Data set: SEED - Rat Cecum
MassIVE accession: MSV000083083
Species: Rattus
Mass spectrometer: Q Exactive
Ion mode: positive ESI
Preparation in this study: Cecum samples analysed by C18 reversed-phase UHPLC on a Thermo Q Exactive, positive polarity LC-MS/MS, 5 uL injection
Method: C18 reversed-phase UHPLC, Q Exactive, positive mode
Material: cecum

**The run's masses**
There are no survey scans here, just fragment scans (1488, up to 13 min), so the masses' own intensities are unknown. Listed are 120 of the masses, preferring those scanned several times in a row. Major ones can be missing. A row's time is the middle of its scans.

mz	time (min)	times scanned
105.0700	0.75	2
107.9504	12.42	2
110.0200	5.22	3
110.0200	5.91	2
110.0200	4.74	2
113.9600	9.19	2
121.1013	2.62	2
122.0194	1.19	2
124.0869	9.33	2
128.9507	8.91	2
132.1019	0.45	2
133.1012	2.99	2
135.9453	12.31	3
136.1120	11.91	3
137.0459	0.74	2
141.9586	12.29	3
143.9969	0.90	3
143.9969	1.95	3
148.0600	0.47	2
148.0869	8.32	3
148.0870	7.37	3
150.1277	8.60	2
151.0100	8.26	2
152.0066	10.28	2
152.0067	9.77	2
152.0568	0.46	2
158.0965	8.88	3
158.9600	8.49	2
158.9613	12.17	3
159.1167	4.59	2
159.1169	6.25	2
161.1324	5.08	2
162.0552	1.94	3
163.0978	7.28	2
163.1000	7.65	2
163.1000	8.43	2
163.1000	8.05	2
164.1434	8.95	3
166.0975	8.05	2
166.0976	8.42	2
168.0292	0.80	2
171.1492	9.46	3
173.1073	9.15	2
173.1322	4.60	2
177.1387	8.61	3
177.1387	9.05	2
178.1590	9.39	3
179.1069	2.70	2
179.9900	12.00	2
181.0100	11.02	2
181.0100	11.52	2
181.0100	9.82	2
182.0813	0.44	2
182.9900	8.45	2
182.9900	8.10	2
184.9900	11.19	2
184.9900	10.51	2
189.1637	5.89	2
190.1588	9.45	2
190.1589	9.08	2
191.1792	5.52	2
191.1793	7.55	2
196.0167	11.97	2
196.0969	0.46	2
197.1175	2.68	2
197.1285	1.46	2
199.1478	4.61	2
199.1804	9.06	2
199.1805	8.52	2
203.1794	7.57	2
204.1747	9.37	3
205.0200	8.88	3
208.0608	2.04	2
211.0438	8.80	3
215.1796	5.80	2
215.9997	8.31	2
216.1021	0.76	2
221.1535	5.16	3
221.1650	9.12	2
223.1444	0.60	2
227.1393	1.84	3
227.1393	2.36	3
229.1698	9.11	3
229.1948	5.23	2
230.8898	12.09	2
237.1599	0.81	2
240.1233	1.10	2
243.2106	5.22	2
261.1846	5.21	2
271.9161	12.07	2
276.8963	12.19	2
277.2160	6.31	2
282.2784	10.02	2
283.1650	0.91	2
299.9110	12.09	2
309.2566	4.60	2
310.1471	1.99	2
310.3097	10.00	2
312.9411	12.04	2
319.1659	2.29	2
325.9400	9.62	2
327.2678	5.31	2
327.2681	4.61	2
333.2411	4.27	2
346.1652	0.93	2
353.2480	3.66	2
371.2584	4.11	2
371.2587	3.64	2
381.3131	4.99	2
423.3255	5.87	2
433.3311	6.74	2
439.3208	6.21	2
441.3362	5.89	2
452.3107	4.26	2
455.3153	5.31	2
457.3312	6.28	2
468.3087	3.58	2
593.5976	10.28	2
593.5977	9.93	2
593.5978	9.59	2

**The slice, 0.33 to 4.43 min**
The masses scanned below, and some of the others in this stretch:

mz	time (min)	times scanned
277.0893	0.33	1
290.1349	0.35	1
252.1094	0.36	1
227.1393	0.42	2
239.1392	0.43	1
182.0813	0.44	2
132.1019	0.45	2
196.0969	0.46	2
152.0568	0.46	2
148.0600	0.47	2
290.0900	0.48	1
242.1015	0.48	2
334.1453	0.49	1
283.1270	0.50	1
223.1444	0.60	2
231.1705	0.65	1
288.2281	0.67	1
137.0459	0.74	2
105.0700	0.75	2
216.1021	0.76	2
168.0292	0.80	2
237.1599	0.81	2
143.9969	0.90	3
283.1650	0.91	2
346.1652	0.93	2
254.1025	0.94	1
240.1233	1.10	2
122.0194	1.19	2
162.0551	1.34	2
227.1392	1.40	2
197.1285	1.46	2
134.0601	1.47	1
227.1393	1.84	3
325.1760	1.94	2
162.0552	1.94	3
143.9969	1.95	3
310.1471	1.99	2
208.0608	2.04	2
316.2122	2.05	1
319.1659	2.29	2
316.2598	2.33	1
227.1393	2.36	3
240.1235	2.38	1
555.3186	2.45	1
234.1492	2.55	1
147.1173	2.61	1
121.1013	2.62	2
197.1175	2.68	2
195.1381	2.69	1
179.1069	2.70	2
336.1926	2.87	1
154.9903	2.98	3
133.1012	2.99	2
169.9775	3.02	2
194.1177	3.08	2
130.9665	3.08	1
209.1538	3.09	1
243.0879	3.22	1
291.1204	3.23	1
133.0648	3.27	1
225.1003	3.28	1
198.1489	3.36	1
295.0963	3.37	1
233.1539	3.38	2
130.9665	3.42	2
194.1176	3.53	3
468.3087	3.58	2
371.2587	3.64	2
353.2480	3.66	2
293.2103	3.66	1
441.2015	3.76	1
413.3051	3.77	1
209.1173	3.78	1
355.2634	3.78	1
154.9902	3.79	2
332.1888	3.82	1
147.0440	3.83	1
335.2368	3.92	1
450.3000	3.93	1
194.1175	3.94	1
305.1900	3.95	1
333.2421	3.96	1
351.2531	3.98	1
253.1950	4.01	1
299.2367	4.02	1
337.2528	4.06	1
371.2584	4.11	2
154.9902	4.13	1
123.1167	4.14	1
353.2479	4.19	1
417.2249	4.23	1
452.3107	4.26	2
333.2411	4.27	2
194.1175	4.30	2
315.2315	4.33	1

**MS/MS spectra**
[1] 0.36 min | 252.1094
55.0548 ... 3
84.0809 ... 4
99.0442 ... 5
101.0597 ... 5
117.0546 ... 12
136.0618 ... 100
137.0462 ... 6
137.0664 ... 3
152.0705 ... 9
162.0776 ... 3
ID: Tentatively Deoxyadenosine, Nc1ncnc2c1ncn2C1CC(O)C(CO)O1 (C10H13N5O3, [M+H]+).
Peaks:
99.0442 C5H7O2+
101.0597 C5H9O2+
117.0546 C5H9O3+
136.0618 C5H6N5+
137.0462 C5H5N4O+
152.0705 C8H10NO2+
Possible structures for C10H13N5O3 [M+H]+ (probability):
Deoxyadenosine, Nc1ncnc2c1ncn2C1CC(O)C(CO)O1 0.54
5'-deoxyadenosine, CC1OC(n2cnc3c(N)ncnc32)C(O)C1O 0.05
none of these 0.41

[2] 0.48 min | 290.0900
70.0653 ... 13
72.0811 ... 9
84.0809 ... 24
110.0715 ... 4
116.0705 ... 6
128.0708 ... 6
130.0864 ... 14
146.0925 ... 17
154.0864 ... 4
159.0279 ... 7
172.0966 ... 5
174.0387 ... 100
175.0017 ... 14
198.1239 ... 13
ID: Small ions: 146.0925 C5H12N3O2+, 130.0864 C6H12NO2+, 128.0708 C6H10NO2+, 116.0705 C5H10NO2+, 84.0809 C5H10N+, 72.0811 C4H10N+, 70.0653 C4H8N+. Possible markers: 84.0809 (lysine or pipecolate immonium). No formula scored well. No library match.

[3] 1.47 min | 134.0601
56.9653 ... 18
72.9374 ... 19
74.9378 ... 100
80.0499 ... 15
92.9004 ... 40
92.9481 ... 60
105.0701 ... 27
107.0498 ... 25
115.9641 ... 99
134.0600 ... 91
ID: The ion is C8H8NO+. This scan alone may not settle the call.

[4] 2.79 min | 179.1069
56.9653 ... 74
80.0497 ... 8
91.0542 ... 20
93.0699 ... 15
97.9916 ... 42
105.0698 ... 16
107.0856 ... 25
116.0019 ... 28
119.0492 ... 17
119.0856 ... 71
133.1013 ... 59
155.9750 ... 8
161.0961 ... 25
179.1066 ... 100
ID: C11H15O2+; most likely C11H14O2 as [M+H]+. No structure assigned.
Peaks:
91.0542 C7H7+ (loss of C4H8O2)
93.0699 C7H9+ (loss of C4H6O2)
105.0698 C8H9+ (loss of C3H6O2)
107.0856 C8H11+ (loss of C3H4O2)
119.0492 C8H7O+ (loss of C3H8O)
119.0856 C9H11+ (loss of C2H4O2)
133.1013 C10H13+ (loss of CH2O2)
161.0961 C11H13O+ (loss of H2O)
179.1066 precursor
Possible structures for C11H14O2 [M+H]+ (probability):
3-(4-ethylphenyl)propanoic Acid, CCc1ccc(CCC(=O)O)cc1 0.06
2-Phenylpropyl Acetate, CC(=O)OCC(C)c1ccccc1 0.05
none of these 0.89

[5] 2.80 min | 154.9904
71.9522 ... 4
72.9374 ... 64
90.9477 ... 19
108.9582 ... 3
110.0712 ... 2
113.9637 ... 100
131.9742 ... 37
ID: Reads as inorganic or metal-containing ion.

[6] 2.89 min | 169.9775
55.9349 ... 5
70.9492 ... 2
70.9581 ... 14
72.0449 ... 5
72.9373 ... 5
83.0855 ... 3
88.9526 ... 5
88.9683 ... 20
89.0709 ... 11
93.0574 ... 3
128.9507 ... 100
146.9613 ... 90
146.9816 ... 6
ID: Reads as inorganic or metal-containing ion.

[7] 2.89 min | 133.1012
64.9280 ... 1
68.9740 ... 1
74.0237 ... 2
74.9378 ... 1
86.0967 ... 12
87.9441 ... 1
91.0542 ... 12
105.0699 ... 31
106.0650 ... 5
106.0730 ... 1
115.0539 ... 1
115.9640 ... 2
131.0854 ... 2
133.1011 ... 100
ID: Neutral losses: C2H4 to 105.0699, C3H6 to 91.0542. Small ions: 131.0854 C10H11+, 105.0699 C8H9+, 91.0542 C7H7+. Possible markers: 91.0542 (benzyl or tropylium). No formula scored well. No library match.

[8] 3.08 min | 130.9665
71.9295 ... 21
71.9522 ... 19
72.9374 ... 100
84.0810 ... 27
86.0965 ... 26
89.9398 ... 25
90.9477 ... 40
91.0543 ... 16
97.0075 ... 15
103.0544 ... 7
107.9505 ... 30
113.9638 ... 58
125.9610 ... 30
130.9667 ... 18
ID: Reads as inorganic or metal-containing ion.

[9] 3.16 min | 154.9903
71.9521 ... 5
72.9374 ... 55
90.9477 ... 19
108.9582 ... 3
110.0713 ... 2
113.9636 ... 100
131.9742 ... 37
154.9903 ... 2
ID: Reads as inorganic or metal-containing ion.

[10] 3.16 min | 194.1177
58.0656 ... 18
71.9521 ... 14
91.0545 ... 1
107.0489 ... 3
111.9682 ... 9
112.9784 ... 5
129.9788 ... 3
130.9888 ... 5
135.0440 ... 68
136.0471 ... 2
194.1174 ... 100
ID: C11H16NO2+; most likely C11H16NO2 as [M]+. No structure assigned.
Peaks:
58.0656 C3H8N+
107.0489 C7H7O+ (loss of C4H9NO)
135.0440 C8H7O2+ (loss of C3H9N)
194.1174 precursor
Possible structures for C11H16NO2 [M]+ (probability):
(4-carboxyphenyl)methyl-trimethylazanium, C[N+](C)(C)Cc1ccc(C(=O)O)cc1 0.48
(3-carboxyphenyl)methyl-trimethylazanium, C[N+](C)(C)Cc1cccc(C(=O)O)c1 0.03
none of these 0.49

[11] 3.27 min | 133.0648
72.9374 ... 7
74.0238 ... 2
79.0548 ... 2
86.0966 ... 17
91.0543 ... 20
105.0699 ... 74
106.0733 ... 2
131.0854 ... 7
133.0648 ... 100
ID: Neutral losses: CO to 105.0699, C2H2O to 91.0543. Small ions: 105.0699 C8H9+, 91.0543 C7H7+, 86.0966 C5H12N+. Possible markers: 91.0543 (benzyl or tropylium), 86.0966 (leucine or isoleucine immonium). No formula scored well. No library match.

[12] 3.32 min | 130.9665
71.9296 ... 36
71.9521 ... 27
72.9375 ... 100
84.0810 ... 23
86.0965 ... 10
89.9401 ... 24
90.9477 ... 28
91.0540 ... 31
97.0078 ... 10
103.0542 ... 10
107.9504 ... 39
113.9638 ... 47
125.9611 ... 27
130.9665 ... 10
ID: Reads as inorganic or metal-containing ion.

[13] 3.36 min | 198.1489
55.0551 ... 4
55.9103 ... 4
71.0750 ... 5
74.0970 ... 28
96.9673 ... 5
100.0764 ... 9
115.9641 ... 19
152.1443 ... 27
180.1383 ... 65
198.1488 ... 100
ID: The ion is C11H20NO2+. This scan alone may not settle the call.
Peaks:
55.0551 C4H7+
74.0970 C4H12N+
100.0764 C5H10NO+ (loss of C6H10O)
152.1443 C10H18N+ (loss of CH2O2)
180.1383 C11H18NO+ (loss of H2O)
198.1488 precursor

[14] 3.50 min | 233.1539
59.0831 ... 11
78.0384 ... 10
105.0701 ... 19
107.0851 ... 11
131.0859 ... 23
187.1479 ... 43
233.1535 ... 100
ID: C15H21O2+; most likely C15H20O2 as [M+H]+. No structure assigned.
Peaks:
105.0701 C8H9+
107.0851 C8H11+
131.0859 C10H11+
187.1479 C14H19+ (loss of CH2O2)
233.1535 precursor
Possible structures for C15H20O2 [M+H]+ (probability):
Helenine, C=C1C(=O)OC2CC3(C)CCCC(C)C3=CC12 0.10
none of these 0.90

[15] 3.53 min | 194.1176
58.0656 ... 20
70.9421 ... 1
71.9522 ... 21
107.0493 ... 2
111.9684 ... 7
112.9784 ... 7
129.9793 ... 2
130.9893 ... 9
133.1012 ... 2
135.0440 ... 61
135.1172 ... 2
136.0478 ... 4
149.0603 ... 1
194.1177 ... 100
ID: C11H16NO2+; most likely C11H16NO2 as [M]+. No structure assigned.
Peaks:
58.0656 C3H8N+
135.0440 C8H7O2+ (loss of C3H9N)
194.1177 precursor
Possible structures for C11H16NO2 [M]+ (probability):
(4-carboxyphenyl)methyl-trimethylazanium, C[N+](C)(C)Cc1ccc(C(=O)O)cc1 0.48
(3-carboxyphenyl)methyl-trimethylazanium, C[N+](C)(C)Cc1cccc(C(=O)O)c1 0.03
none of these 0.49

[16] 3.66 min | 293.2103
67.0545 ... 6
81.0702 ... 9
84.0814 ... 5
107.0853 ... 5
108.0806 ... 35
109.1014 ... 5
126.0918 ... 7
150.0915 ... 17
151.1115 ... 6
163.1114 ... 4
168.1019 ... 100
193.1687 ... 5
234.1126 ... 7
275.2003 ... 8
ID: The ion is C18H29O3+. This scan alone may not settle the call. Some main peaks are unassigned, so the spectrum may be mixed.

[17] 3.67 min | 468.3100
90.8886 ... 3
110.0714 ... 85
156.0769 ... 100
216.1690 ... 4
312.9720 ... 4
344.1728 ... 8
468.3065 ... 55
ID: Small ions: 156.0769 C6H10N3O2+, 110.0714 C5H8N3+. Possible markers: 110.0714 (histidine immonium). No formula scored well. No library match.

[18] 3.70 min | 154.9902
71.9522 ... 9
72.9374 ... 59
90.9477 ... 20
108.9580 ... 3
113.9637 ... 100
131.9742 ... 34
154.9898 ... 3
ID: Reads as inorganic or metal-containing ion.

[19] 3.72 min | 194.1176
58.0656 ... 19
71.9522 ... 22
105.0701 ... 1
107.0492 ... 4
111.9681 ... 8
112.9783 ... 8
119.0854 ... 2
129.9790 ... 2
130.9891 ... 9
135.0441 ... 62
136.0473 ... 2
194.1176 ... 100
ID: C11H16NO2+; most likely C11H16NO2 as [M]+. No structure assigned.
Peaks:
58.0656 C3H8N+
107.0492 C7H7O+ (loss of C4H9NO)
135.0441 C8H7O2+ (loss of C3H9N)
194.1176 precursor
Possible structures for C11H16NO2 [M]+ (probability):
(4-carboxyphenyl)methyl-trimethylazanium, C[N+](C)(C)Cc1ccc(C(=O)O)cc1 0.48
(3-carboxyphenyl)methyl-trimethylazanium, C[N+](C)(C)Cc1cccc(C(=O)O)c1 0.03
none of these 0.49

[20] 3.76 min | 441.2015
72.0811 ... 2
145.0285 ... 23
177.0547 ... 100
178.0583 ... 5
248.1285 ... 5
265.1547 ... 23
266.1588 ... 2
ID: Diferuloyl putrescine, C24H28N2O6, [M+H]+, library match (level 2). SMILES O=C(C=Cc1ccc(O)c(OC)c1)NCCCCNC(=O)C=Cc1ccc(O)c(OC)c1.
Peaks:
145.0285 C9H5O2+
177.0547 C10H9O3+ feruloyl acylium
248.1285 C14H18NO3+ (*CCCCNC(=O)C=Cc1ccc(O)c(OC)c1)
265.1547 C14H21N2O3+ (*NCCCCNC(=O)C=Cc1ccc(O)c(OC)c1)

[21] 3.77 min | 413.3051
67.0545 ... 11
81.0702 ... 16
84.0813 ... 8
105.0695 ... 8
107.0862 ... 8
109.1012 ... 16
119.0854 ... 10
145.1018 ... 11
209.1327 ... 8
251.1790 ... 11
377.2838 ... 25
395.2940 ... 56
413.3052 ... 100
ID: Precursor ion composition C27H41O3+; no structure assigned.
Peaks:
67.0545 C5H7+
81.0702 C6H9+
105.0695 C8H9+
107.0862 C8H11+
109.1012 C8H13+
119.0854 C9H11+
145.1018 C11H13+
209.1327 C16H17+
251.1790 C19H23+
377.2838 C27H37O+ (loss of 2 H2O)
395.2940 C27H39O2+ (loss of H2O)
413.3052 precursor

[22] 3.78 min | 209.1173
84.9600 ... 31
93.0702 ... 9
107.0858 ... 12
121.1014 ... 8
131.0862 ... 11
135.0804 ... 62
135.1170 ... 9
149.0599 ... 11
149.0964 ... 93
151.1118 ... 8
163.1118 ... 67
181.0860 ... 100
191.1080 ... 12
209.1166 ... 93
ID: The ion is C12H17O3+.
Peaks:
93.0702 C7H9+
107.0858 C8H11+
121.1014 C9H13+ (loss of C3H4O3)
131.0862 C10H11+ (loss of C2H6O3)
135.0804 C9H11O+ (loss of C3H6O2)
135.1170 C10H15+ (loss of C2H2O3)
149.0599 C9H9O2+ (loss of C3H8O)
149.0964 C10H13O+ (loss of C2H4O2)
151.1118 C10H15O+ (loss of C2H2O2)
163.1118 C11H15O+ (loss of CH2O2)
181.0860 C10H13O3+ (loss of C2H4)
209.1166 precursor

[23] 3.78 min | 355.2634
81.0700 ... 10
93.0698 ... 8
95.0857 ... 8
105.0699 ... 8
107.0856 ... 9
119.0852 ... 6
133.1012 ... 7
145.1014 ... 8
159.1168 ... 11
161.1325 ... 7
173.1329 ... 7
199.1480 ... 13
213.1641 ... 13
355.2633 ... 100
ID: The ion is C24H35O2+.
Peaks:
81.0700 C6H9+
93.0698 C7H9+
95.0857 C7H11+
105.0699 C8H9+
107.0856 C8H11+
119.0852 C9H11+
133.1012 C10H13+
145.1014 C11H13+
159.1168 C12H15+
161.1325 C12H17+
173.1329 C13H17+
199.1480 C15H19+
213.1641 C16H21+
355.2633 precursor

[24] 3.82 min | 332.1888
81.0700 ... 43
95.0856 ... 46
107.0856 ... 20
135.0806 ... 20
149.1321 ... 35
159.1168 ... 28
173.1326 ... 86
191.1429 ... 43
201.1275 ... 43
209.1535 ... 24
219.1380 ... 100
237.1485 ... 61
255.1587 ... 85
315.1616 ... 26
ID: The ion is C16H30NO4S+.
Peaks:
81.0700 C6H9+
95.0856 C7H11+
107.0856 C8H11+
135.0806 C9H11O+
149.1321 C11H17+
159.1168 C12H15+
173.1326 C13H17+
191.1429 C13H19O+
201.1275 C14H17O+
209.1535 C13H21O2+
219.1380 C14H19O2+
237.1485 C14H21O3+
255.1587 C14H23O4+ (loss of C2H7NS)
315.1616 C16H27O4S+ (loss of NH3)

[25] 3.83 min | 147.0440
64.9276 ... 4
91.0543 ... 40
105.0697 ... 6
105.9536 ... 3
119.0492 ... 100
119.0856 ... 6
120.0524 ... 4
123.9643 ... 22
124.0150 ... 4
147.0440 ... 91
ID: The ion is C9H7O2+.
Peaks:
91.0543 C7H7+ (loss of C2O2)
119.0492 C8H7O+ (loss of CO)
147.0440 precursor

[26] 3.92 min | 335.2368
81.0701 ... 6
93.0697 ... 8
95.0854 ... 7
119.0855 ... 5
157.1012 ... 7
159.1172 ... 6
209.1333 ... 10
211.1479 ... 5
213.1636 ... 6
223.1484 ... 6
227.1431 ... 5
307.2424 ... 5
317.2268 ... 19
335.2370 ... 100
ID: Best ion formula, uncertain: C24H31O+.
Peaks:
81.0701 C6H9+
93.0697 C7H9+
95.0854 C7H11+
119.0855 C9H11+
157.1012 C12H13+
159.1172 C12H15+
209.1333 C16H17+
211.1479 C16H19+
213.1636 C16H21+
223.1484 C17H19+
227.1431 C16H19O+
307.2424 C23H31+ (loss of CO)
317.2268 C24H29+ (loss of H2O)
335.2370 precursor

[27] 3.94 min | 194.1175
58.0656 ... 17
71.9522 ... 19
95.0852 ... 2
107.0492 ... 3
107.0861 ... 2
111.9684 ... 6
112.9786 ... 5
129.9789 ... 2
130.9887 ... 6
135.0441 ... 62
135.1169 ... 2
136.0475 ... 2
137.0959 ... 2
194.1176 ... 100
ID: C11H16NO2+; most likely C11H16NO2 as [M]+. No structure assigned.
Peaks:
58.0656 C3H8N+
107.0492 C7H7O+ (loss of C4H9NO)
135.0441 C8H7O2+ (loss of C3H9N)
194.1176 precursor
Possible structures for C11H16NO2 [M]+ (probability):
(4-carboxyphenyl)methyl-trimethylazanium, C[N+](C)(C)Cc1ccc(C(=O)O)cc1 0.48
(3-carboxyphenyl)methyl-trimethylazanium, C[N+](C)(C)Cc1cccc(C(=O)O)c1 0.03
none of these 0.49

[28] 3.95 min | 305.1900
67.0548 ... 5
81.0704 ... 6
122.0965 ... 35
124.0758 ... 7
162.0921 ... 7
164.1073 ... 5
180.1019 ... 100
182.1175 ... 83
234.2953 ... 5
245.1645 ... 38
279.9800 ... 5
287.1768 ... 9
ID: Small ions: 81.0704 C6H9+, 67.0548 C5H7+. No formula scored well. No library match.

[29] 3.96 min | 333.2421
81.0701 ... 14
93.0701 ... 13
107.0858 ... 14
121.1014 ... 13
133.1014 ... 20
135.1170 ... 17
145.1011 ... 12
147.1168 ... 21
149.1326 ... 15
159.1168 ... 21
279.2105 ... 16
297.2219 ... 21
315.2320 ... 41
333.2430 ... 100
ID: The ion is C21H33O3+. Class: Steroids and steroid derivatives.
Peaks:
81.0701 C6H9+
93.0701 C7H9+
107.0858 C8H11+
121.1014 C9H13+
133.1014 C10H13+
135.1170 C10H15+
145.1011 C11H13+
147.1168 C11H15+
149.1326 C11H17+
159.1168 C12H15+
279.2105 C21H27+ (loss of 3 H2O)
297.2219 C21H29O+ (loss of 2 H2O)
315.2320 C21H31O2+ (loss of H2O)
333.2430 precursor

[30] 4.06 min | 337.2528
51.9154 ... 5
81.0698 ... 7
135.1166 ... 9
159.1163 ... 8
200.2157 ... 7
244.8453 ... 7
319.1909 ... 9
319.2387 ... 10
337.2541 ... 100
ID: Best ion formula, uncertain: C24H33O+. This scan alone may not settle the call.

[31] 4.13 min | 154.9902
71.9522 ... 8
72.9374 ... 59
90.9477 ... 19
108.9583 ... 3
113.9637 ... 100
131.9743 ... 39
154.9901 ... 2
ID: Reads as inorganic or metal-containing ion.

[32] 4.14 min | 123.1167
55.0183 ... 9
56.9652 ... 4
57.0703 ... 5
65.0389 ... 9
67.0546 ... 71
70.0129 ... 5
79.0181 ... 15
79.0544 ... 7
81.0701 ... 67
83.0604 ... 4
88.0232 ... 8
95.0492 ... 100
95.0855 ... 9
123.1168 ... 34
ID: The ion is C9H15+.
Peaks:
57.0703 C4H9+ (loss of C5H6)
65.0389 C5H5+ (loss of C4H10)
67.0546 C5H7+ (loss of C4H8)
79.0544 C6H7+ (loss of C3H8)
81.0701 C6H9+ (loss of C3H6)
95.0855 C7H11+ (loss of C2H4)
123.1168 precursor

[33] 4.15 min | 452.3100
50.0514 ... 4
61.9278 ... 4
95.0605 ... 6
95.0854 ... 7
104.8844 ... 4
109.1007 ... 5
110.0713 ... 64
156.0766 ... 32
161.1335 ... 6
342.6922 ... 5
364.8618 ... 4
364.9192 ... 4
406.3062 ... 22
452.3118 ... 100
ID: C24H42N3O5+; most likely C24H41N3O5 as [M+H]+. No structure assigned.
Peaks:
95.0605 C5H7N2+
95.0854 C7H11+
109.1007 C8H13+
110.0713 C5H8N3+
156.0766 C6H10N3O2+
161.1335 C12H17+
406.3062 C23H40N3O3+ (loss of CH2O2)
452.3118 precursor
Possible structures for C24H41N3O5 [M+H]+ (probability):
O=C(O)CCCCCCCCCCCCCCCCC(=O)NC(Cc1cnc[nH]1)C(=O)O (in silico) 0.12
O=C(CCCCCCCC1OC1CCCCCCCCO)NC(Cc1cnc[nH]1)C(=O)O (in silico) 0.07
none of these 0.81

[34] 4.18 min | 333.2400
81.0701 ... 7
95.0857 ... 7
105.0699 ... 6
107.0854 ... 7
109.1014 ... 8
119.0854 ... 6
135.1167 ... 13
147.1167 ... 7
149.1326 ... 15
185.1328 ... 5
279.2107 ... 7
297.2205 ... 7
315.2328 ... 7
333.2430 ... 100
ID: Small ions: 149.1326 C11H17+, 135.1167 C10H15+, 119.0854 C9H11+, 109.1014 C8H13+, 107.0854 C8H11+, 105.0699 C8H9+, 95.0857 C7H11+, 81.0701 C6H9+. Candidate ion formulas, none certain: C19H34NaO3+, score 0.11. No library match.

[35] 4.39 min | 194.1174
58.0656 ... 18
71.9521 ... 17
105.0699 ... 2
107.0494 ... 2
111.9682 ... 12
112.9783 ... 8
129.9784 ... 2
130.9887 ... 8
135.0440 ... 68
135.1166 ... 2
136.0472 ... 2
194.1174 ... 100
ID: C11H16NO2+; most likely C11H16NO2 as [M]+. No structure assigned.
Peaks:
58.0656 C3H8N+
135.0440 C8H7O2+ (loss of C3H9N)
194.1174 precursor
Possible structures for C11H16NO2 [M]+ (probability):
(4-carboxyphenyl)methyl-trimethylazanium, C[N+](C)(C)Cc1ccc(C(=O)O)cc1 0.48
(3-carboxyphenyl)methyl-trimethylazanium, C[N+](C)(C)Cc1cccc(C(=O)O)c1 0.03
none of these 0.49

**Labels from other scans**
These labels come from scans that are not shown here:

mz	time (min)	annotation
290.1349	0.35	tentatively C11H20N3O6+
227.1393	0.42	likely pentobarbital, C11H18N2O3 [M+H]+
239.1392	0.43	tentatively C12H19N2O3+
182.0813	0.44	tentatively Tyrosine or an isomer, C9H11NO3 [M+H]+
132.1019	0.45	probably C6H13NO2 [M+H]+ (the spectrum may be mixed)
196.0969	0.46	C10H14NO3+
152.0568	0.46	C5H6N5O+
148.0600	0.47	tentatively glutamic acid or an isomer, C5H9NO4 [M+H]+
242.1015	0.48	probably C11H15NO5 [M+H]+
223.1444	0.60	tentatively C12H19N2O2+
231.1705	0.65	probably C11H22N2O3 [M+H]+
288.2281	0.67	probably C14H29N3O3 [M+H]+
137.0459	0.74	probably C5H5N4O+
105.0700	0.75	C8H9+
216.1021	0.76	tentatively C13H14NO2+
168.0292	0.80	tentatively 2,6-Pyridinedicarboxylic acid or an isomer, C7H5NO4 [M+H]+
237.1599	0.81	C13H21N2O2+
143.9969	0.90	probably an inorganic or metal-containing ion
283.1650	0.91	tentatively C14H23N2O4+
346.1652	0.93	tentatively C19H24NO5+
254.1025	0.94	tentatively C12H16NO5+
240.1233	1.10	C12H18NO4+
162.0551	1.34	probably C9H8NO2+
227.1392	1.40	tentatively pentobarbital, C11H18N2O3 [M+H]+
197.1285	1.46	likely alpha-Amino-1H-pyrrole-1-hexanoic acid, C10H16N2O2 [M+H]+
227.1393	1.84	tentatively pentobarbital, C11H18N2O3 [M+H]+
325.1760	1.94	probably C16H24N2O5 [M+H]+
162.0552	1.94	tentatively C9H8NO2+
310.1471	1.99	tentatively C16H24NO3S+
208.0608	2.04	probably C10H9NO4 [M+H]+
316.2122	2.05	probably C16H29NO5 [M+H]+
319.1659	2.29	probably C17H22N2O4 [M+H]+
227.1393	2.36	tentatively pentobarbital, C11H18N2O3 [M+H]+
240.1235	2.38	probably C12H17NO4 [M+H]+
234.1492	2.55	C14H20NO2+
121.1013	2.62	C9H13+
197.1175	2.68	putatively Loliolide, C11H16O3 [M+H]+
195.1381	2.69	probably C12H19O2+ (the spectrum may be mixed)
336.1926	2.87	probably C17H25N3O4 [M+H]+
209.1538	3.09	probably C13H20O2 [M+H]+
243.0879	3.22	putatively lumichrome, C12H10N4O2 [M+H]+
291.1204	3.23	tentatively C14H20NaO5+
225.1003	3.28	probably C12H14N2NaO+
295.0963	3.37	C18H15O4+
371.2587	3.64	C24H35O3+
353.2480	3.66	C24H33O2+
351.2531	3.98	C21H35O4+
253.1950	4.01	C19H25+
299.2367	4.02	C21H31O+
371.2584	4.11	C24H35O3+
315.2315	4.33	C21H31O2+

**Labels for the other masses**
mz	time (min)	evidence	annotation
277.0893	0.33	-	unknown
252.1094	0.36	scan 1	tentatively Deoxyadenosine, C10H13N5O3 [M+H]+
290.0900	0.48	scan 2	unknown
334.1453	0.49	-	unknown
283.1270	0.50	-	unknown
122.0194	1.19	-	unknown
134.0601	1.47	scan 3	probably C8H8NO+
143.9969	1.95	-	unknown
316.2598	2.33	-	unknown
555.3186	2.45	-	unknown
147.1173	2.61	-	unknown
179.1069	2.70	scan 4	probably C11H14O2 [M+H]+
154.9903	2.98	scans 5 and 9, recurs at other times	probably an inorganic or metal-containing ion (perhaps background, or a peak's tail)
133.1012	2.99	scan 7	unknown
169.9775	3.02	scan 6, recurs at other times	probably an inorganic or metal-containing ion (perhaps background, or a peak's tail)
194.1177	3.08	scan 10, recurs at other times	probably C11H16NO2 [M]+ (perhaps background, or a peak's tail)
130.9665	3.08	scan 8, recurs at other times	probably an inorganic or metal-containing ion (perhaps background, or a peak's tail)
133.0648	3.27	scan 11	unknown
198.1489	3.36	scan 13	probably C11H20NO2+
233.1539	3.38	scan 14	probably C15H20O2 [M+H]+
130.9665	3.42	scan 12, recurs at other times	probably an inorganic or metal-containing ion (perhaps background, or a peak's tail)
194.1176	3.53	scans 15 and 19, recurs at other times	probably C11H16NO2 [M]+ (perhaps background, or a peak's tail)
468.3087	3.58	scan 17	unknown
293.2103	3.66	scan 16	probably C18H29O3+ (the spectrum may be mixed)
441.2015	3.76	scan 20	putatively Diferuloyl putrescine, C24H28N2O6 [M+H]+
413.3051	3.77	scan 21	C27H41O3+
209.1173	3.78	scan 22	C12H17O3+
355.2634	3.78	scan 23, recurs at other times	C24H35O2+ (perhaps background, or a peak's tail)
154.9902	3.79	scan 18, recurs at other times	probably an inorganic or metal-containing ion (perhaps background, or a peak's tail)
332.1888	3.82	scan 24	C16H30NO4S+
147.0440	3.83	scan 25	C9H7O2+
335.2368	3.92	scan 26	tentatively C24H31O+
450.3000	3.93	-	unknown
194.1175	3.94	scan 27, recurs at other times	probably C11H16NO2 [M]+ (perhaps background, or a peak's tail)
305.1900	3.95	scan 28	unknown
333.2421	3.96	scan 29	C21H33O3+
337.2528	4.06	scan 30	tentatively C24H33O+
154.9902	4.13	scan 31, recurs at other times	probably an inorganic or metal-containing ion (perhaps background, or a peak's tail)
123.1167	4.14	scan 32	C9H15+
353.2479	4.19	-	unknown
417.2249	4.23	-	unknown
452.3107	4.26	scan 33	probably C24H41N3O5 [M+H]+
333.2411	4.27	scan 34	unknown
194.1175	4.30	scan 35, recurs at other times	probably C11H16NO2 [M]+ (perhaps background, or a peak's tail)